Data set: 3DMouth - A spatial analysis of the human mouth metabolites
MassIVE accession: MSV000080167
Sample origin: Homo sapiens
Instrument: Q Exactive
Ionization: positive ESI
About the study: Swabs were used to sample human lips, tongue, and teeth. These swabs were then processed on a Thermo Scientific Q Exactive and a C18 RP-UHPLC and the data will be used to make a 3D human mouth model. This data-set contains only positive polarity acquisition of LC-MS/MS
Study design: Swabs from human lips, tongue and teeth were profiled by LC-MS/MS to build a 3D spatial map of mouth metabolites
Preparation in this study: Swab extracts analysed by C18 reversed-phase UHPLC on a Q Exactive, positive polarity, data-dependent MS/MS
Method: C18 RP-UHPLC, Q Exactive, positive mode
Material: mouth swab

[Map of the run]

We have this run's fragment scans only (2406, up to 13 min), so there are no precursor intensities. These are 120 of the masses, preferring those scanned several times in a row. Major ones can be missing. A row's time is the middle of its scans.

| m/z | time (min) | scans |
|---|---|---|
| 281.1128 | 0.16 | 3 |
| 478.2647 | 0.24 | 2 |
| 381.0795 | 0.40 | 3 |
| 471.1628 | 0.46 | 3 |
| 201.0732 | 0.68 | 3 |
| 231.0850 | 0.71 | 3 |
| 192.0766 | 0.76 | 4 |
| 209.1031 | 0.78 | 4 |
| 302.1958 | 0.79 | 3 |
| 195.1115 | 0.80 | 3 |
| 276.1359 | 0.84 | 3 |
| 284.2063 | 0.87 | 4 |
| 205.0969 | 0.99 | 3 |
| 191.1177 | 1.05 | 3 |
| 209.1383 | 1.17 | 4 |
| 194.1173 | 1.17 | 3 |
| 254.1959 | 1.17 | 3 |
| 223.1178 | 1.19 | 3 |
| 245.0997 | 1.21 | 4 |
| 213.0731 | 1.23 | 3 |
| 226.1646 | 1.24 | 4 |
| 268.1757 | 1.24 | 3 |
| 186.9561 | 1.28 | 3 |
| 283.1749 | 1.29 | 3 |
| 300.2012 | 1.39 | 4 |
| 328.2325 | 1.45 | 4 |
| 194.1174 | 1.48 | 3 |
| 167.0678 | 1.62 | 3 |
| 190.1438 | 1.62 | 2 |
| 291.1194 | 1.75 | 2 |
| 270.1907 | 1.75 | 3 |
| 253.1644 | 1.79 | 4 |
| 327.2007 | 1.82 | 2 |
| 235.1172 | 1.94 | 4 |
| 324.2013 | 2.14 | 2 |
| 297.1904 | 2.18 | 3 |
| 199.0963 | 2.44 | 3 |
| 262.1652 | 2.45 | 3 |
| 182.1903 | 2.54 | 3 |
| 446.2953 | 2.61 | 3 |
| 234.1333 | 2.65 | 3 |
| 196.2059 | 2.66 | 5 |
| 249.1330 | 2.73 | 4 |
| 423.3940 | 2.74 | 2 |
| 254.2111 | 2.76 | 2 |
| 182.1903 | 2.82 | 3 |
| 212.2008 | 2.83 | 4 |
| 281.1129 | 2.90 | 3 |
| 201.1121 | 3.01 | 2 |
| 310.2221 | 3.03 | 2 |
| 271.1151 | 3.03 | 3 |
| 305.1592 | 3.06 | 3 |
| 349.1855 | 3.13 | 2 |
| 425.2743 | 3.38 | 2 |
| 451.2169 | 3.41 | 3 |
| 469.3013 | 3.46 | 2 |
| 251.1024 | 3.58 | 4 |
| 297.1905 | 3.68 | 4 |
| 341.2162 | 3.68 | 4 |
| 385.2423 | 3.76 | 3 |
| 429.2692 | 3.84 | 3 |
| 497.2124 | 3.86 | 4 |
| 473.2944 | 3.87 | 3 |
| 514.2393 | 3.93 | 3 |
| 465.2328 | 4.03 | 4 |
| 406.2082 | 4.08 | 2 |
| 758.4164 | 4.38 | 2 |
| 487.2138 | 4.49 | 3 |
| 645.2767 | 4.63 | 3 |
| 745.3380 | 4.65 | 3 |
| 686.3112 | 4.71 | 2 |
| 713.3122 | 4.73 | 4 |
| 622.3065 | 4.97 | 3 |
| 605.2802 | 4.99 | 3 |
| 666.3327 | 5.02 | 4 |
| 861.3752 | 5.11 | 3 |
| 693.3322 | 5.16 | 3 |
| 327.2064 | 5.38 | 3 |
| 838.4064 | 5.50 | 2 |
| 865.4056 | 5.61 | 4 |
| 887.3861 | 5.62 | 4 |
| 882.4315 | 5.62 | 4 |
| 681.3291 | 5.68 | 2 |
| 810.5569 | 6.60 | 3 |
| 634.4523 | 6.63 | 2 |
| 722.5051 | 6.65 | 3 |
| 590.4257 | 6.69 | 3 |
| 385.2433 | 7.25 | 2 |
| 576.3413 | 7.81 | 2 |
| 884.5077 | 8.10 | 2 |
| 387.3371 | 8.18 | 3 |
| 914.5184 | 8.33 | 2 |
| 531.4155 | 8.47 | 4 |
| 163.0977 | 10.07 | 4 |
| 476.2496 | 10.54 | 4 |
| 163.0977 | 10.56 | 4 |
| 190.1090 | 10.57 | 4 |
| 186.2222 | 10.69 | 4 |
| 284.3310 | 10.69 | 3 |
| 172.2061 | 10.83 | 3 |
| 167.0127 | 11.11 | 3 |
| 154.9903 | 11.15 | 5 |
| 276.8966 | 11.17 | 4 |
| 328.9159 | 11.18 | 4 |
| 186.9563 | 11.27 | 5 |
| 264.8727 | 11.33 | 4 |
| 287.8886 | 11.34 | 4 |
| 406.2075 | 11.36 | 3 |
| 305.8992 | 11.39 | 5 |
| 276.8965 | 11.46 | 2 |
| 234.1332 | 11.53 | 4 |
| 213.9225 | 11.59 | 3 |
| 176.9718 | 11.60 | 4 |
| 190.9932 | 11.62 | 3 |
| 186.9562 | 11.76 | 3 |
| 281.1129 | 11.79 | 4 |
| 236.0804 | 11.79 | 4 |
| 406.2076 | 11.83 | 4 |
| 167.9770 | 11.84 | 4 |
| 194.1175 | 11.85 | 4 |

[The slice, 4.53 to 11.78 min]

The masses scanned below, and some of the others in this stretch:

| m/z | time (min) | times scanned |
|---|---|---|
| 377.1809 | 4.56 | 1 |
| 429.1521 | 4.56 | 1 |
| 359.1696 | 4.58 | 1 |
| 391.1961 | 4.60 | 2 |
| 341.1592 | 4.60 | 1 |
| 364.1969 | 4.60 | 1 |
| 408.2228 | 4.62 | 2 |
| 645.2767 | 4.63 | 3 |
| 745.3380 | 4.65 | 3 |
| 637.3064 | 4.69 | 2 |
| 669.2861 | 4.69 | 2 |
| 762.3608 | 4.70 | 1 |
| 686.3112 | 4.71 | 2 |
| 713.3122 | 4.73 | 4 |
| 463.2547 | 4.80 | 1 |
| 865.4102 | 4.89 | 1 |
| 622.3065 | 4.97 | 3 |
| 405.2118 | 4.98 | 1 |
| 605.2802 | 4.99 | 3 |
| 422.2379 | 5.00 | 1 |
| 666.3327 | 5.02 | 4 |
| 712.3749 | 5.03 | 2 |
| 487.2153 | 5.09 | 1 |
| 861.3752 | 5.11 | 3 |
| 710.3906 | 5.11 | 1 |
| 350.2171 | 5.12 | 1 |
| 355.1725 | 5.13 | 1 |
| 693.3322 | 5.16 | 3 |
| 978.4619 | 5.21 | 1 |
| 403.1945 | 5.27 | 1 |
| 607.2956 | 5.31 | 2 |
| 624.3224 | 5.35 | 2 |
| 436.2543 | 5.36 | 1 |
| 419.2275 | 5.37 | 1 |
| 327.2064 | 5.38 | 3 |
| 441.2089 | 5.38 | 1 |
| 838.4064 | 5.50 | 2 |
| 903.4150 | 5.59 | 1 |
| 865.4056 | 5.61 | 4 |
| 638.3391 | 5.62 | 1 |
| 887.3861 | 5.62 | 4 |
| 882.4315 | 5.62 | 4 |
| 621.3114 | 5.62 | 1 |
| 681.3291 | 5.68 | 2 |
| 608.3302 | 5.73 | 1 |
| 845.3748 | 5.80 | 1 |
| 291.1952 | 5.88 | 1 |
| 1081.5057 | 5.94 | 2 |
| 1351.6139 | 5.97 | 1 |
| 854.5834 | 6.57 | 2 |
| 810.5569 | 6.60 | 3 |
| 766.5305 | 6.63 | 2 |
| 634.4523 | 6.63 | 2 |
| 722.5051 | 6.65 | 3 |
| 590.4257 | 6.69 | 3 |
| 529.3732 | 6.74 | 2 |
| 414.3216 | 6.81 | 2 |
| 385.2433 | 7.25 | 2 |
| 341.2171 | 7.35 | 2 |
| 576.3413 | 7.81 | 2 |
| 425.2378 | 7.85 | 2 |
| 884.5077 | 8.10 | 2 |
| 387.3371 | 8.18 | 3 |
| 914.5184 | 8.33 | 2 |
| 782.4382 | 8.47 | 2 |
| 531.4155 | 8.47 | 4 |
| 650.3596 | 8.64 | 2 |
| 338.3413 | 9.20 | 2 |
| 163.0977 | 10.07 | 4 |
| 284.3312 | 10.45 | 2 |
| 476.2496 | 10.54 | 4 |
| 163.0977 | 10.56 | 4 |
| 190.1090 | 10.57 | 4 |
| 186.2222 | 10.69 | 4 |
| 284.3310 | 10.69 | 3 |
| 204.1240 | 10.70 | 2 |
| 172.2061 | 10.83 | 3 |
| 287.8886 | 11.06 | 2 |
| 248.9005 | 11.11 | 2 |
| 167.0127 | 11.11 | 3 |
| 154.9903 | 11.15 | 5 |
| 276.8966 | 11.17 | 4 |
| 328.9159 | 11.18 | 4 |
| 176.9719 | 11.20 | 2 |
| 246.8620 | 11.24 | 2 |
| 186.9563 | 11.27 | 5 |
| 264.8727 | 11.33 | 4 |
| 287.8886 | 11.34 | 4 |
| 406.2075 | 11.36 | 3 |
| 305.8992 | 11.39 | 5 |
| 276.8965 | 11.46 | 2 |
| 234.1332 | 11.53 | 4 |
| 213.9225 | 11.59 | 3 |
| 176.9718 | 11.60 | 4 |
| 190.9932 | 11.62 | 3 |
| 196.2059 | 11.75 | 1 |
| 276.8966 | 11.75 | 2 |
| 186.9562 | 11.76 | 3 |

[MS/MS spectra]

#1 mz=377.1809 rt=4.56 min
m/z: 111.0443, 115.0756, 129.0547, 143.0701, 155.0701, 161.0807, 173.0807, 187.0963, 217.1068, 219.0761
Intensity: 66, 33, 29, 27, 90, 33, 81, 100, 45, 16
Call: C17H29O9+; most likely C17H28O9 as [M+H]+. No structure assigned.
Assigned peaks: 111.0443 C6H7O2+; 115.0756 C6H11O2+; 129.0547 C6H9O3+; 143.0701 C7H11O3+; 161.0807 C7H13O4+; 187.0963 C9H15O4+

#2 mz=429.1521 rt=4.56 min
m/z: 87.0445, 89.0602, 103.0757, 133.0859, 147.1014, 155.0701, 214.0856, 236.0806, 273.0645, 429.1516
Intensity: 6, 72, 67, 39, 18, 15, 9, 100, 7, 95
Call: C18H30KO9+; most likely C18H30O9 as [M+K]+. No structure assigned. Another ion of the same compound would help confirm this.
Assigned peaks: 87.0445 C4H7O2+; 89.0602 C4H9O2+; 103.0757 C5H11O2+; 133.0859 C6H13O3+; 147.1014 C7H15O3+; 429.1516 precursor

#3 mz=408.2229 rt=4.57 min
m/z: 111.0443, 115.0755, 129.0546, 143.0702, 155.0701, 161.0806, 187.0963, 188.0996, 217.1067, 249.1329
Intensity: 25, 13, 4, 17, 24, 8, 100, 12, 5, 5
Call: Appears at about the same time as scan 2, and the two masses fit one molecule, C18H30O9, as [M+K]+ there and [M+NH4]+ here. So this ion is probably C18H34NO9+.
Assigned peaks: 111.0443 C6H7O2+; 115.0755 C6H11O2+; 143.0702 C7H11O3+; 161.0806 C7H13O4+; 187.0963 C9H15O4+; 249.1329 C11H21O6+
Structure candidates for C18H30O9 [M+NH4]+, most likely first: COC(=O)CCCCC(=O)OCCOCCOC(=O)CCCCC(=O)OC (in silico): 16%; CCCC(C(=O)OC)C(=O)OCCOCCOC(=O)C(CCC)C(=O)OC: 5%; COC(=O)C(C(=O)OCCOCCOC(=O)C(C(=O)OC)C(C)C)C(C)C: 5%; other: 74%

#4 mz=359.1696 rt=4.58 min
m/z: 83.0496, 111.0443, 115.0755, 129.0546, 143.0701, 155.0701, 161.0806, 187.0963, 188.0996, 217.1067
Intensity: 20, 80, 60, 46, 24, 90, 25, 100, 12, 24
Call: Comes out with scan 1, and the two masses fit one molecule, C17H28O9, as [M+H]+ there and [M+H-H2O]+ here. So this ion is probably C17H27O8+.
Assigned peaks: 83.0496 C5H7O+; 111.0443 C6H7O2+; 115.0755 C6H11O2+; 129.0546 C6H9O3+; 143.0701 C7H11O3+; 161.0806 C7H13O4+; 187.0963 C9H15O4+

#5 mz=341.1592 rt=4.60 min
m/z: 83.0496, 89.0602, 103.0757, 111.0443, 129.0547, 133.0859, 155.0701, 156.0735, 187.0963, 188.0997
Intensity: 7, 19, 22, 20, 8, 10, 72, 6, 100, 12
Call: Comes out with scan 1, and the two masses fit one molecule, C17H28O9, as [M+H]+ there and [M+H-2H2O]+ here. That would make the ion C17H25O7+.
Assigned peaks: 83.0496 C5H7O+; 89.0602 C4H9O2+; 103.0757 C5H11O2+; 111.0443 C6H7O2+; 129.0547 C6H9O3+; 133.0859 C6H13O3+; 187.0963 C9H15O4+

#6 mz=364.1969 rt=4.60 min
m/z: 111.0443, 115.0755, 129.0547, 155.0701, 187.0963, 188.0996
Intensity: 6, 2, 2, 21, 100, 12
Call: C16H30NO8+; most likely C16H26O8 as [M+NH4]+. No structure assigned.
Assigned peaks: 111.0443 C6H7O2+; 187.0963 C9H15O4+
Structure candidates for C16H26O8 [M+NH4]+, most likely first: COC(=O)CCCCC(=O)OCCOC(=O)CCCCC(=O)OC (in silico): 13%; COC(=O)CCCCC(=O)COCOC(=O)CCCCC(=O)OC: 5%; other: 82%

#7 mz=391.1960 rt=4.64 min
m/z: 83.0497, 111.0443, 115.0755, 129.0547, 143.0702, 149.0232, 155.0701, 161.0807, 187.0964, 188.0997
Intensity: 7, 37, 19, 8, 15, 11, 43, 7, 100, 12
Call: Comes out with scan 2, and together they fit one molecule, C18H30O9, as [M+K]+ there and [M+H]+ here. So this ion is probably C18H31O9+.
Assigned peaks: 83.0497 C5H7O+; 111.0443 C6H7O2+; 115.0755 C6H11O2+; 129.0547 C6H9O3+; 143.0702 C7H11O3+; 149.0232 C8H5O3+; 161.0807 C7H13O4+; 187.0964 C9H15O4+
Structure candidates for C18H30O9 [M+H]+, most likely first: COC(=O)CCCCC(=O)OCCOCCOC(=O)CCCCC(=O)OC (in silico): 16%; CCCC(C(=O)OC)C(=O)OCCOCCOC(=O)C(CCC)C(=O)OC: 8%; COC(=O)C(C(=O)OCCOCCOC(=O)C(C(=O)OC)C(C)C)C(C)C: 5%; CCC(C)(C(=O)OC)C(=O)OCCOCCOC(=O)C(C)(CC)C(=O)OC: 4%; other: 67%

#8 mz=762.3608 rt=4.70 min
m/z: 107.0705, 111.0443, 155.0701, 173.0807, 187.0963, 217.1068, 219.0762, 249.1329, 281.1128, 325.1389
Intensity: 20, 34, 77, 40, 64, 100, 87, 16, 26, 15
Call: Fragments with one fitting formula: 107.0705 C4H11O3+.

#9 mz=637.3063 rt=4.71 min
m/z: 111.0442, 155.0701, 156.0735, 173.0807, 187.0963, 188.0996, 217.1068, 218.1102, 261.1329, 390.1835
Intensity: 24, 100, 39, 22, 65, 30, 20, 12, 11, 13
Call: C29H49O15+; most likely C29H48O15 as [M+H]+. No structure assigned.
Assigned peaks: 111.0442 C6H7O2+; 187.0963 C9H15O4+; 218.1102 C17H14+•; 261.1329 C12H21O6+
Structure candidates for C29H48O15 [M+H]+, most likely first: COC(=O)CCCCC(=O)OCCOCCOC(=O)CCCCC(=O)OCCOCCOC(=O)CCCCC(=O)OCCO (in silico): 13%; other: 87%

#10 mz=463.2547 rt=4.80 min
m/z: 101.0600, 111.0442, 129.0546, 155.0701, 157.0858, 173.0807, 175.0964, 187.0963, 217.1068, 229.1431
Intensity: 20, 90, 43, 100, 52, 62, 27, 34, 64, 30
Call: C22H39O10+; most likely C22H38O10 as [M+H]+. No structure assigned.
Assigned peaks: 101.0600 C5H9O2+; 111.0442 C6H7O2+; 129.0546 C6H9O3+; 157.0858 C8H13O3+; 175.0964 C8H15O4+; 187.0963 C9H15O4+; 229.1431 C12H21O4+

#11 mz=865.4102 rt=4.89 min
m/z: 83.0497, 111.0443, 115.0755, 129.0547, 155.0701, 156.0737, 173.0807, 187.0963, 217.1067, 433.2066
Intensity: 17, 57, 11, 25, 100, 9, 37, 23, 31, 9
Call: Tentative composition C40H65O20+.
Assigned peaks: 83.0497 C5H7O+; 111.0443 C6H7O2+; 115.0755 C6H11O2+; 129.0547 C6H9O3+; 187.0963 C9H15O4+; 433.2066 C20H33O10+

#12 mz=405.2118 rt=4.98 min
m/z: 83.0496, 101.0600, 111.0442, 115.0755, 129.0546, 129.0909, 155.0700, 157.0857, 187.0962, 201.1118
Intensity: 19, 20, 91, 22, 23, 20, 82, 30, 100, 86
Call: Ranked ion formulas (unconfirmed): C19H33O9+, score 0.70. Top candidate: [M+H]+ of C19H32O9. Under C19H33O9+: fragments: 201.1118 C10H17O4+, 187.0962 C9H15O4+, 157.0857 C8H13O3+, 129.0909 C7H13O2+, 129.0546 C6H9O3+, 115.0755 C6H11O2+, 111.0442 C6H7O2+, 101.0600 C5H9O2+, 83.0496 C5H7O+.

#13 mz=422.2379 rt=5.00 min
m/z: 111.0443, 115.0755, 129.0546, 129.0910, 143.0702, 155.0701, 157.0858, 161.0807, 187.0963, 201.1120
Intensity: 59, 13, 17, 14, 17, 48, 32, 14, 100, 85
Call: Ranked ion formulas (unconfirmed): C19H36NO9+, score 0.62. Top candidate: [M+NH4]+ of C19H32O9. Under C19H36NO9+: assigned ions: 201.1120 C10H17O4+, 187.0963 C9H15O4+, 161.0807 C7H13O4+, 157.0858 C8H13O3+, 143.0702 C7H11O3+, 129.0910 C7H13O2+, 129.0546 C6H9O3+, 115.0755 C6H11O2+, 111.0443 C6H7O2+.

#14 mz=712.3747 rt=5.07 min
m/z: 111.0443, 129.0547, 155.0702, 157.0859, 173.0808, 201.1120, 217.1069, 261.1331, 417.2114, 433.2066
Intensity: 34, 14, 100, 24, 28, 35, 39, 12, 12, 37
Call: Tentative composition C32H58NO16+. Another ion of the same compound would help confirm this.
Assigned peaks: 111.0443 C6H7O2+; 129.0547 C6H9O3+; 157.0859 C8H13O3+; 201.1120 C10H17O4+; 261.1331 C12H21O6+; 417.2114 C20H33O9+; 433.2066 C20H33O10+

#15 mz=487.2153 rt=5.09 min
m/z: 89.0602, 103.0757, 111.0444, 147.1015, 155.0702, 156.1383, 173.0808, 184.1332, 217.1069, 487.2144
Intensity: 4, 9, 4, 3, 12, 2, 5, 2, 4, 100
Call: Tentative composition C21H36NaO11+. Another ion of the same compound would help confirm this.
Assigned peaks: 89.0602 C4H9O2+; 103.0757 C5H11O2+; 111.0444 C6H7O2+; 147.1015 C7H15O3+; 487.2144 precursor

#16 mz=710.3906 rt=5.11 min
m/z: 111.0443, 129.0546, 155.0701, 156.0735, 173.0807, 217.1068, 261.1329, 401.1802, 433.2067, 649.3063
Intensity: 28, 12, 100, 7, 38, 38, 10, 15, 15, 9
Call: Ranked ion formulas (unconfirmed): C40H56NO10+, score 0.14.

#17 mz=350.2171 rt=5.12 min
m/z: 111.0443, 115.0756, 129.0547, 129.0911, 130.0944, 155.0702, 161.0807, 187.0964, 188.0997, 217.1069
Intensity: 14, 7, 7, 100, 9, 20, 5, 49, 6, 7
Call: C16H32NO7+; most likely C16H28O7 as [M+NH4]+. No structure assigned.
Assigned peaks: 111.0443 C6H7O2+; 115.0756 C6H11O2+; 129.0547 C6H9O3+; 129.0911 C7H13O2+; 161.0807 C7H13O4+; 187.0964 C9H15O4+

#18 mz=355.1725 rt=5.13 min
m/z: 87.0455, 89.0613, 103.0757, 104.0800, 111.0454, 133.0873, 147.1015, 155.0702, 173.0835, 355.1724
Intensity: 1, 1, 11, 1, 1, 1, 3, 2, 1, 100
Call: Comes out with scan 17, and the two masses fit one molecule, C16H28O7, as [M+NH4]+ there and [M+Na]+ here. So this ion is probably C16H28NaO7+.
Assigned peaks: 103.0757 C5H11O2+; 111.0454 C6H7O2+; 133.0873 C6H13O3+; 147.1015 C7H15O3+; 355.1724 precursor

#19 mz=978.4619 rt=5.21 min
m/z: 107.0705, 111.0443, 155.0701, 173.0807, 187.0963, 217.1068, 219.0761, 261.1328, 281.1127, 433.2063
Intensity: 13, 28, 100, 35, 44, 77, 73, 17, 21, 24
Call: Fragments with one fitting formula: 107.0705 C4H11O3+.

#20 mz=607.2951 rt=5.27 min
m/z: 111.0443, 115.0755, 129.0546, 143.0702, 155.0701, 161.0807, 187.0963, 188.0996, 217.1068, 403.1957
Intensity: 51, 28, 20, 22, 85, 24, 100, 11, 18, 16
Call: C28H47O14+; most likely C28H46O14 as [M+H]+. No structure assigned.
Assigned peaks: 111.0443 C6H7O2+; 115.0755 C6H11O2+; 129.0546 C6H9O3+; 143.0702 C7H11O3+; 161.0807 C7H13O4+; 187.0963 C9H15O4+; 403.1957 C19H31O9+
Structure candidates for C28H46O14 [M+H]+, most likely first: COC(=O)CCCCC(=O)OCCOCCOC(=O)CCCCC(=O)OCCOCCOC(=O)CCCCC(=O)OC (in silico): 12%; other: 88%

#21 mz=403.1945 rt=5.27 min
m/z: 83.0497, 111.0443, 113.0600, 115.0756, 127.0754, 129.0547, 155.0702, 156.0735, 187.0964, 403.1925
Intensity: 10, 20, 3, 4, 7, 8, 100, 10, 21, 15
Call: Ranked ion formulas (unconfirmed): C19H31O9+, score 0.29.

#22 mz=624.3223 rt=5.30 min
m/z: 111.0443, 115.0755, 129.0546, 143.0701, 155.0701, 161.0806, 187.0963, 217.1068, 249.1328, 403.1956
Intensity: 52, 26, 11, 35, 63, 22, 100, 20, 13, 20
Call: Appears at about the same time as scan 20, and the two masses fit one molecule, C28H46O14, as [M+H]+ there and [M+NH4]+ here. That would make the ion C28H50NO14+.
Assigned peaks: 111.0443 C6H7O2+; 115.0755 C6H11O2+; 129.0546 C6H9O3+; 143.0701 C7H11O3+; 161.0806 C7H13O4+; 187.0963 C9H15O4+; 249.1328 C11H21O6+; 403.1956 C19H31O9+

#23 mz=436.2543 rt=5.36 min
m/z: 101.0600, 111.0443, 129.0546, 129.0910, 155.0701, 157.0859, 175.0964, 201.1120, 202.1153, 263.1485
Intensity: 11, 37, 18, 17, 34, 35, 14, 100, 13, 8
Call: C20H38NO9+; most likely C20H34O9 as [M+NH4]+. No structure assigned. Class: Carboxylic acids and derivatives.
Assigned peaks: 101.0600 C5H9O2+; 111.0443 C6H7O2+; 129.0546 C6H9O3+; 129.0910 C7H13O2+; 157.0859 C8H13O3+; 175.0964 C8H15O4+; 201.1120 C10H17O4+; 263.1485 C12H23O6+
Structure candidates for C20H34O9 [M+NH4]+, most likely first: CCOC(=O)CCCCC(=O)OCCOCCOC(=O)CCCCC(=O)OCC (in silico): 15%; other: 85%

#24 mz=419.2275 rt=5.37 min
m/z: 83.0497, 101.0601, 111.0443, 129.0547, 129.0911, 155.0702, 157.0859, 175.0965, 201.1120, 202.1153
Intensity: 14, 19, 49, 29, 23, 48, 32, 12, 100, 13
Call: Comes out with scan 23, and the two masses fit one molecule, C20H34O9, as [M+NH4]+ there and [M+H]+ here. The ion is then C20H35O9+.
Assigned peaks: 83.0497 C5H7O+; 101.0601 C5H9O2+; 111.0443 C6H7O2+; 129.0547 C6H9O3+; 129.0911 C7H13O2+; 157.0859 C8H13O3+; 175.0965 C8H15O4+; 201.1120 C10H17O4+
Structure candidates for C20H34O9 [M+H]+, most likely first: CCOC(=O)CCCCC(=O)OCCOCCOC(=O)CCCCC(=O)OCC (in silico): 16%; other: 84%

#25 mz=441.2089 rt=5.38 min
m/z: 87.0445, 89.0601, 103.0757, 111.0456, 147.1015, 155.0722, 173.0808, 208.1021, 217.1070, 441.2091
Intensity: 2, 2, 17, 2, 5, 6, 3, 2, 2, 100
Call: Elutes with scan 23, and the two masses fit one molecule, C20H34O9, as [M+NH4]+ there and [M+Na]+ here. That would make the ion C20H34NaO9+.
Assigned peaks: 87.0445 C4H7O2+; 89.0601 C4H9O2+; 103.0757 C5H11O2+; 147.1015 C7H15O3+; 441.2091 precursor

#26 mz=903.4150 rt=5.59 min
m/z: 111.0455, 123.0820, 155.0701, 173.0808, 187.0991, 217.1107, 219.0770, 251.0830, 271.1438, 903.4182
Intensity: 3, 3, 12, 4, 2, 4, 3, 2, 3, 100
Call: Not annotated.

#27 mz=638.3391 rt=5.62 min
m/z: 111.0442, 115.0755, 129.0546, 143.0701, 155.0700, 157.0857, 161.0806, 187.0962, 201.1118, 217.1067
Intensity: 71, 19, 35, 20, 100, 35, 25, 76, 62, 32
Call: Ranked ion formulas (unconfirmed): C29H52NO14+, score 0.31.

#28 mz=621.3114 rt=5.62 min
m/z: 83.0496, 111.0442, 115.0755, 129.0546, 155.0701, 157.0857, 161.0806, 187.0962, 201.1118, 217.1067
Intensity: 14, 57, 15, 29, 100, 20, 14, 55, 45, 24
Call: Ranked ion formulas (unconfirmed): C29H49O14+, score 0.42.

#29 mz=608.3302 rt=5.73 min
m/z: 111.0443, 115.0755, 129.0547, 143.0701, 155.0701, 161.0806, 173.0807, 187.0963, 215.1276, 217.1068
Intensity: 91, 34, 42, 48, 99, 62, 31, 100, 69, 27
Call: C28H50NO13+; most likely C28H46O13 as [M+NH4]+. No structure assigned. Class: Carboxylic acids and derivatives.
Assigned peaks: 111.0443 C6H7O2+; 115.0755 C6H11O2+; 129.0547 C6H9O3+; 143.0701 C7H11O3+; 161.0806 C7H13O4+; 187.0963 C9H15O4+; 215.1276 C11H19O4+

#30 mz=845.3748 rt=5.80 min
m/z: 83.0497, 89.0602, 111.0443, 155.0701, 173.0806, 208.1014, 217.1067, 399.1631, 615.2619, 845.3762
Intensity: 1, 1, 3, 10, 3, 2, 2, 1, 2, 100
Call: Fragments with one fitting formula: 89.0602 C4H9O2+.

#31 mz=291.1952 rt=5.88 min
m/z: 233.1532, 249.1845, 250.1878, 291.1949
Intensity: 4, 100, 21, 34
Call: The ion is C18H27O3+.
Assigned peaks: 249.1845 C16H25O2+; 291.1949 precursor

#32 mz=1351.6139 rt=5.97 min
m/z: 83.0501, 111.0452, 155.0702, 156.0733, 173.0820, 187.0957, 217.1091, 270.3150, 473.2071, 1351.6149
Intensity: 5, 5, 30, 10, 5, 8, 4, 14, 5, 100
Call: Fragments with one fitting formula: 111.0452 C6H7O2+, 83.0501 C5H7O+.

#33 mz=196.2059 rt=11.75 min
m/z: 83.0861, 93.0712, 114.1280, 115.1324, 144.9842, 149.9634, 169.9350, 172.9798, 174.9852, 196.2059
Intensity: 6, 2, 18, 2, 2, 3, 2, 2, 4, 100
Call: Tentatively N,N-Dicyclohexylmethylamine, CN(C1CCCCC1)C1CCCCC1 or a related isomer (C13H25N, [M+H]+).
Assigned peaks: 83.0861 C6H11+; 93.0712 C7H9+; 114.1280 C7H16N+; 196.2059 precursor
Structure candidates for C13H25N [M+H]+, most likely first: N,N-Dicyclohexylmethylamine, CN(C1CCCCC1)C1CCCCC1: 31%; CCC=CCCCNC1CCCCC1 (in silico): 4%; other: 65%

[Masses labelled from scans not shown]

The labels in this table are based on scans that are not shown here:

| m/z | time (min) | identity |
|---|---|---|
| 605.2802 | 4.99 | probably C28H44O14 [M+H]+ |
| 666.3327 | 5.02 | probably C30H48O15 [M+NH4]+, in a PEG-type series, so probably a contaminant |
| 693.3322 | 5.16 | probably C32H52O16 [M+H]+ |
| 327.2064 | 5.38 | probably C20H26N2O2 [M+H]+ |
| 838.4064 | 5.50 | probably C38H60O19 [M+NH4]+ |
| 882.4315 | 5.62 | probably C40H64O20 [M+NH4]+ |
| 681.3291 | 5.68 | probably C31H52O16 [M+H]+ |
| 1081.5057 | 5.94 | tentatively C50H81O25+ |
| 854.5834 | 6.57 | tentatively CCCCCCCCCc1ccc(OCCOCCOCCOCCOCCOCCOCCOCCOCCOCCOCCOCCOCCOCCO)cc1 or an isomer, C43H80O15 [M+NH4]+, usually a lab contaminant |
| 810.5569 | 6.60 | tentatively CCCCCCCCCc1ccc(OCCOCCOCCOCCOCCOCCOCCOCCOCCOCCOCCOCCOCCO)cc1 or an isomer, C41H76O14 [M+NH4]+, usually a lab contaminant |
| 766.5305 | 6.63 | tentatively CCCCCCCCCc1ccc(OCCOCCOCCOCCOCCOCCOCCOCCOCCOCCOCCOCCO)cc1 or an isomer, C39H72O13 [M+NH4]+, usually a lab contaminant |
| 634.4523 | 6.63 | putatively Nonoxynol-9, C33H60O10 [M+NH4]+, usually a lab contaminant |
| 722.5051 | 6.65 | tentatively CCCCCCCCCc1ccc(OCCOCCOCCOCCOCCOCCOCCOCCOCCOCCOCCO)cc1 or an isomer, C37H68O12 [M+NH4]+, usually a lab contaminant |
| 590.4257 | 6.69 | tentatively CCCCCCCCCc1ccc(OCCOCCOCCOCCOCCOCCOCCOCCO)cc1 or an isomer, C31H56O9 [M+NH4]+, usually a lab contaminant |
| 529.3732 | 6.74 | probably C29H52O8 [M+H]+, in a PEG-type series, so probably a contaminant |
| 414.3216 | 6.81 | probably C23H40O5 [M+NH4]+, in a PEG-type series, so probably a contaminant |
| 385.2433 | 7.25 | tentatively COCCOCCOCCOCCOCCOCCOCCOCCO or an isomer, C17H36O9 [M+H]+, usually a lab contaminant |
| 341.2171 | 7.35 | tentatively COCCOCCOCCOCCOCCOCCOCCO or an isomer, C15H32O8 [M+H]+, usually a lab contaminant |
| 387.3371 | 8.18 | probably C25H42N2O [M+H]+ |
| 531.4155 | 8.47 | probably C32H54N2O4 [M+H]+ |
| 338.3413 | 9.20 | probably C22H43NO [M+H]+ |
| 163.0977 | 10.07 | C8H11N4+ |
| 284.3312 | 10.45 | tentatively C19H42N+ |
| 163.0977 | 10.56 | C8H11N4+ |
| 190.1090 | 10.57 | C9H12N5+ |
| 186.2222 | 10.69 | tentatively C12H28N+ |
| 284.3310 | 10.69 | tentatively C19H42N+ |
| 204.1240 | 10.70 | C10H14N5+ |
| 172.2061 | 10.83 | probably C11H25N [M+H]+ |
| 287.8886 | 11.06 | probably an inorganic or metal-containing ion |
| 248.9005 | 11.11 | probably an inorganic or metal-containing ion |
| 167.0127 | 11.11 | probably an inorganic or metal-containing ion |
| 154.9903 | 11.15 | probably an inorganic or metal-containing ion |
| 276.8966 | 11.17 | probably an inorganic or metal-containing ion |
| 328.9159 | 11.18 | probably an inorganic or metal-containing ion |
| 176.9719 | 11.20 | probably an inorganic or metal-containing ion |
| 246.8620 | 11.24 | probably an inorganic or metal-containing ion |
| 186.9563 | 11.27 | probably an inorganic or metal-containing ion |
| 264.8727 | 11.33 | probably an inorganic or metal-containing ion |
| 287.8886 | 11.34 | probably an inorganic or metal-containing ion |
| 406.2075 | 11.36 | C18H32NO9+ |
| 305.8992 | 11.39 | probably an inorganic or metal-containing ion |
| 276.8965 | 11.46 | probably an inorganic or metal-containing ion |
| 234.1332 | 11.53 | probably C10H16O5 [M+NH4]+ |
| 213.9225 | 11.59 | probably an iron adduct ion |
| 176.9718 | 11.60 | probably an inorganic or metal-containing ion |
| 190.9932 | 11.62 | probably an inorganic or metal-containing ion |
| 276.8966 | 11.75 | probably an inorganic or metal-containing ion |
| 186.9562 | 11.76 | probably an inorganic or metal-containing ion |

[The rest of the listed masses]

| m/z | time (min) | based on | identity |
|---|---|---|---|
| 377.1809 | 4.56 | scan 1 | probably C17H28O9 [M+H]+ |
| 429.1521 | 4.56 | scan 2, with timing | probably [M+K]+ of the molecule that gives 391.1961 (C18H30O9) |
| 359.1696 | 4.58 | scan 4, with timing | probably [M+H-H2O]+ of the molecule that gives 377.1809 (C17H28O9) |
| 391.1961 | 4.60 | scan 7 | probably C18H30O9 [M+H]+ |
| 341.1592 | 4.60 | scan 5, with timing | probably [M+H-2H2O]+ of the molecule that gives 377.1809 (C17H28O9) |
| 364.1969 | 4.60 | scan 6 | probably C16H26O8 [M+NH4]+ |
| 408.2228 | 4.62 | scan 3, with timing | probably [M+NH4]+ of the molecule that gives 391.1961 (C18H30O9) |
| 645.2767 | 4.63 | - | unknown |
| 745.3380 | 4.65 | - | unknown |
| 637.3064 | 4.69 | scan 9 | probably C29H48O15 [M+H]+ |
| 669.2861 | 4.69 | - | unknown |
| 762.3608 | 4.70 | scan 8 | unknown |
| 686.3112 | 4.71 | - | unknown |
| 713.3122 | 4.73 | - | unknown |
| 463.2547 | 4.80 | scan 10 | probably C22H38O10 [M+H]+ |
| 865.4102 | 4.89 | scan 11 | tentatively C40H65O20+ |
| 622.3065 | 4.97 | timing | probably [M+NH4]+ of the molecule that gives 605.2802 (C28H44O14) |
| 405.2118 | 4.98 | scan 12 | unknown |
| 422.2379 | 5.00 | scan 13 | unknown |
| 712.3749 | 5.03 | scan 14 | tentatively C32H58NO16+ |
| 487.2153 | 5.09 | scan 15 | tentatively C21H36NaO11+ |
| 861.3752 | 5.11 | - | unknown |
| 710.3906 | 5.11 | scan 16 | unknown |
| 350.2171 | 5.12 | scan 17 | probably C16H28O7 [M+NH4]+ |
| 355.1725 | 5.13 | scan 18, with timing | probably [M+Na]+ of the molecule that gives 350.2171 (C16H28O7) |
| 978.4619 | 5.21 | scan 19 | unknown |
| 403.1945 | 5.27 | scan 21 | unknown |
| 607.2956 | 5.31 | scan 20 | probably C28H46O14 [M+H]+ |
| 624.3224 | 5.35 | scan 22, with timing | probably [M+NH4]+ of the molecule that gives 607.2956 (C28H46O14) |
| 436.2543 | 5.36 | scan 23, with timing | probably [M+NH4]+ of the molecule that gives 419.2275 (C20H34O9) |
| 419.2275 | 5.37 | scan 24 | probably C20H34O9 [M+H]+ |
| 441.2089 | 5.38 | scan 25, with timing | probably [M+Na]+ of the molecule that gives 419.2275 (C20H34O9) |
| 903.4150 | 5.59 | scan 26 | unknown |
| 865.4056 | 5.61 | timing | probably [M+H]+ of the molecule that gives 882.4315 (C40H64O20) |
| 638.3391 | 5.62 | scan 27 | unknown |
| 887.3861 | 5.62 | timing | probably [M+Na]+ of the molecule that gives 882.4315 (C40H64O20) |
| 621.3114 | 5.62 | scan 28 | unknown |
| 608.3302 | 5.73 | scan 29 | probably C28H46O13 [M+NH4]+ |
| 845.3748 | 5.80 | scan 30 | unknown |
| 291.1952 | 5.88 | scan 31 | C18H27O3+ |
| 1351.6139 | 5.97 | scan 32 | unknown |
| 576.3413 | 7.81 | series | probably a PEG-type polymer or detergent, in a series with steps of C2H4O |
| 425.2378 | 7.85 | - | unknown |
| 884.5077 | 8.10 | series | probably a PEG-type polymer or detergent, in a series with steps of C2H4O |
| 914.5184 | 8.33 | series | probably a PEG-type polymer or detergent, in a series with steps of C2H4O |
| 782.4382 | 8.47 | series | probably a PEG-type polymer or detergent, in a series with steps of C2H4O |
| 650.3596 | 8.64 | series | probably a PEG-type polymer or detergent, in a series with steps of C2H4O |
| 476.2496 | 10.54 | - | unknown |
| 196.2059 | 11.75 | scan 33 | tentatively N,N-Dicyclohexylmethylamine or an isomer, C13H25N [M+H]+, usually a lab contaminant |

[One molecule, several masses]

- At 4.56 min, 3 masses probably come from one molecule, C17H28O9: 377.1809 [M+H]+, 359.1696 [M+H-H2O]+ and 341.1592 [M+H-2H2O]+.
- At 4.60 min, 3 masses probably come from one molecule, C18H30O9: 391.1961 [M+H]+, 408.2228 [M+NH4]+ and 429.1521 [M+K]+.
- At 4.99 min, 2 masses probably come from one molecule, C28H44O14: 605.2802 [M+H]+ and 622.3065 [M+NH4]+.
- At 5.12 min, 2 masses probably come from one molecule, C16H28O7: 350.2171 [M+NH4]+ and 355.1725 [M+Na]+.
- At 5.31 min, 2 masses probably come from one molecule, C28H46O14: 607.2956 [M+H]+ and 624.3224 [M+NH4]+.
- At 5.37 min, 3 masses probably come from one molecule, C20H34O9: 419.2275 [M+H]+, 441.2089 [M+Na]+ and 436.2543 [M+NH4]+.
- At 5.62 min, 3 masses probably come from one molecule, C40H64O20: 882.4315 [M+NH4]+, 865.4056 [M+H]+ and 887.3861 [M+Na]+.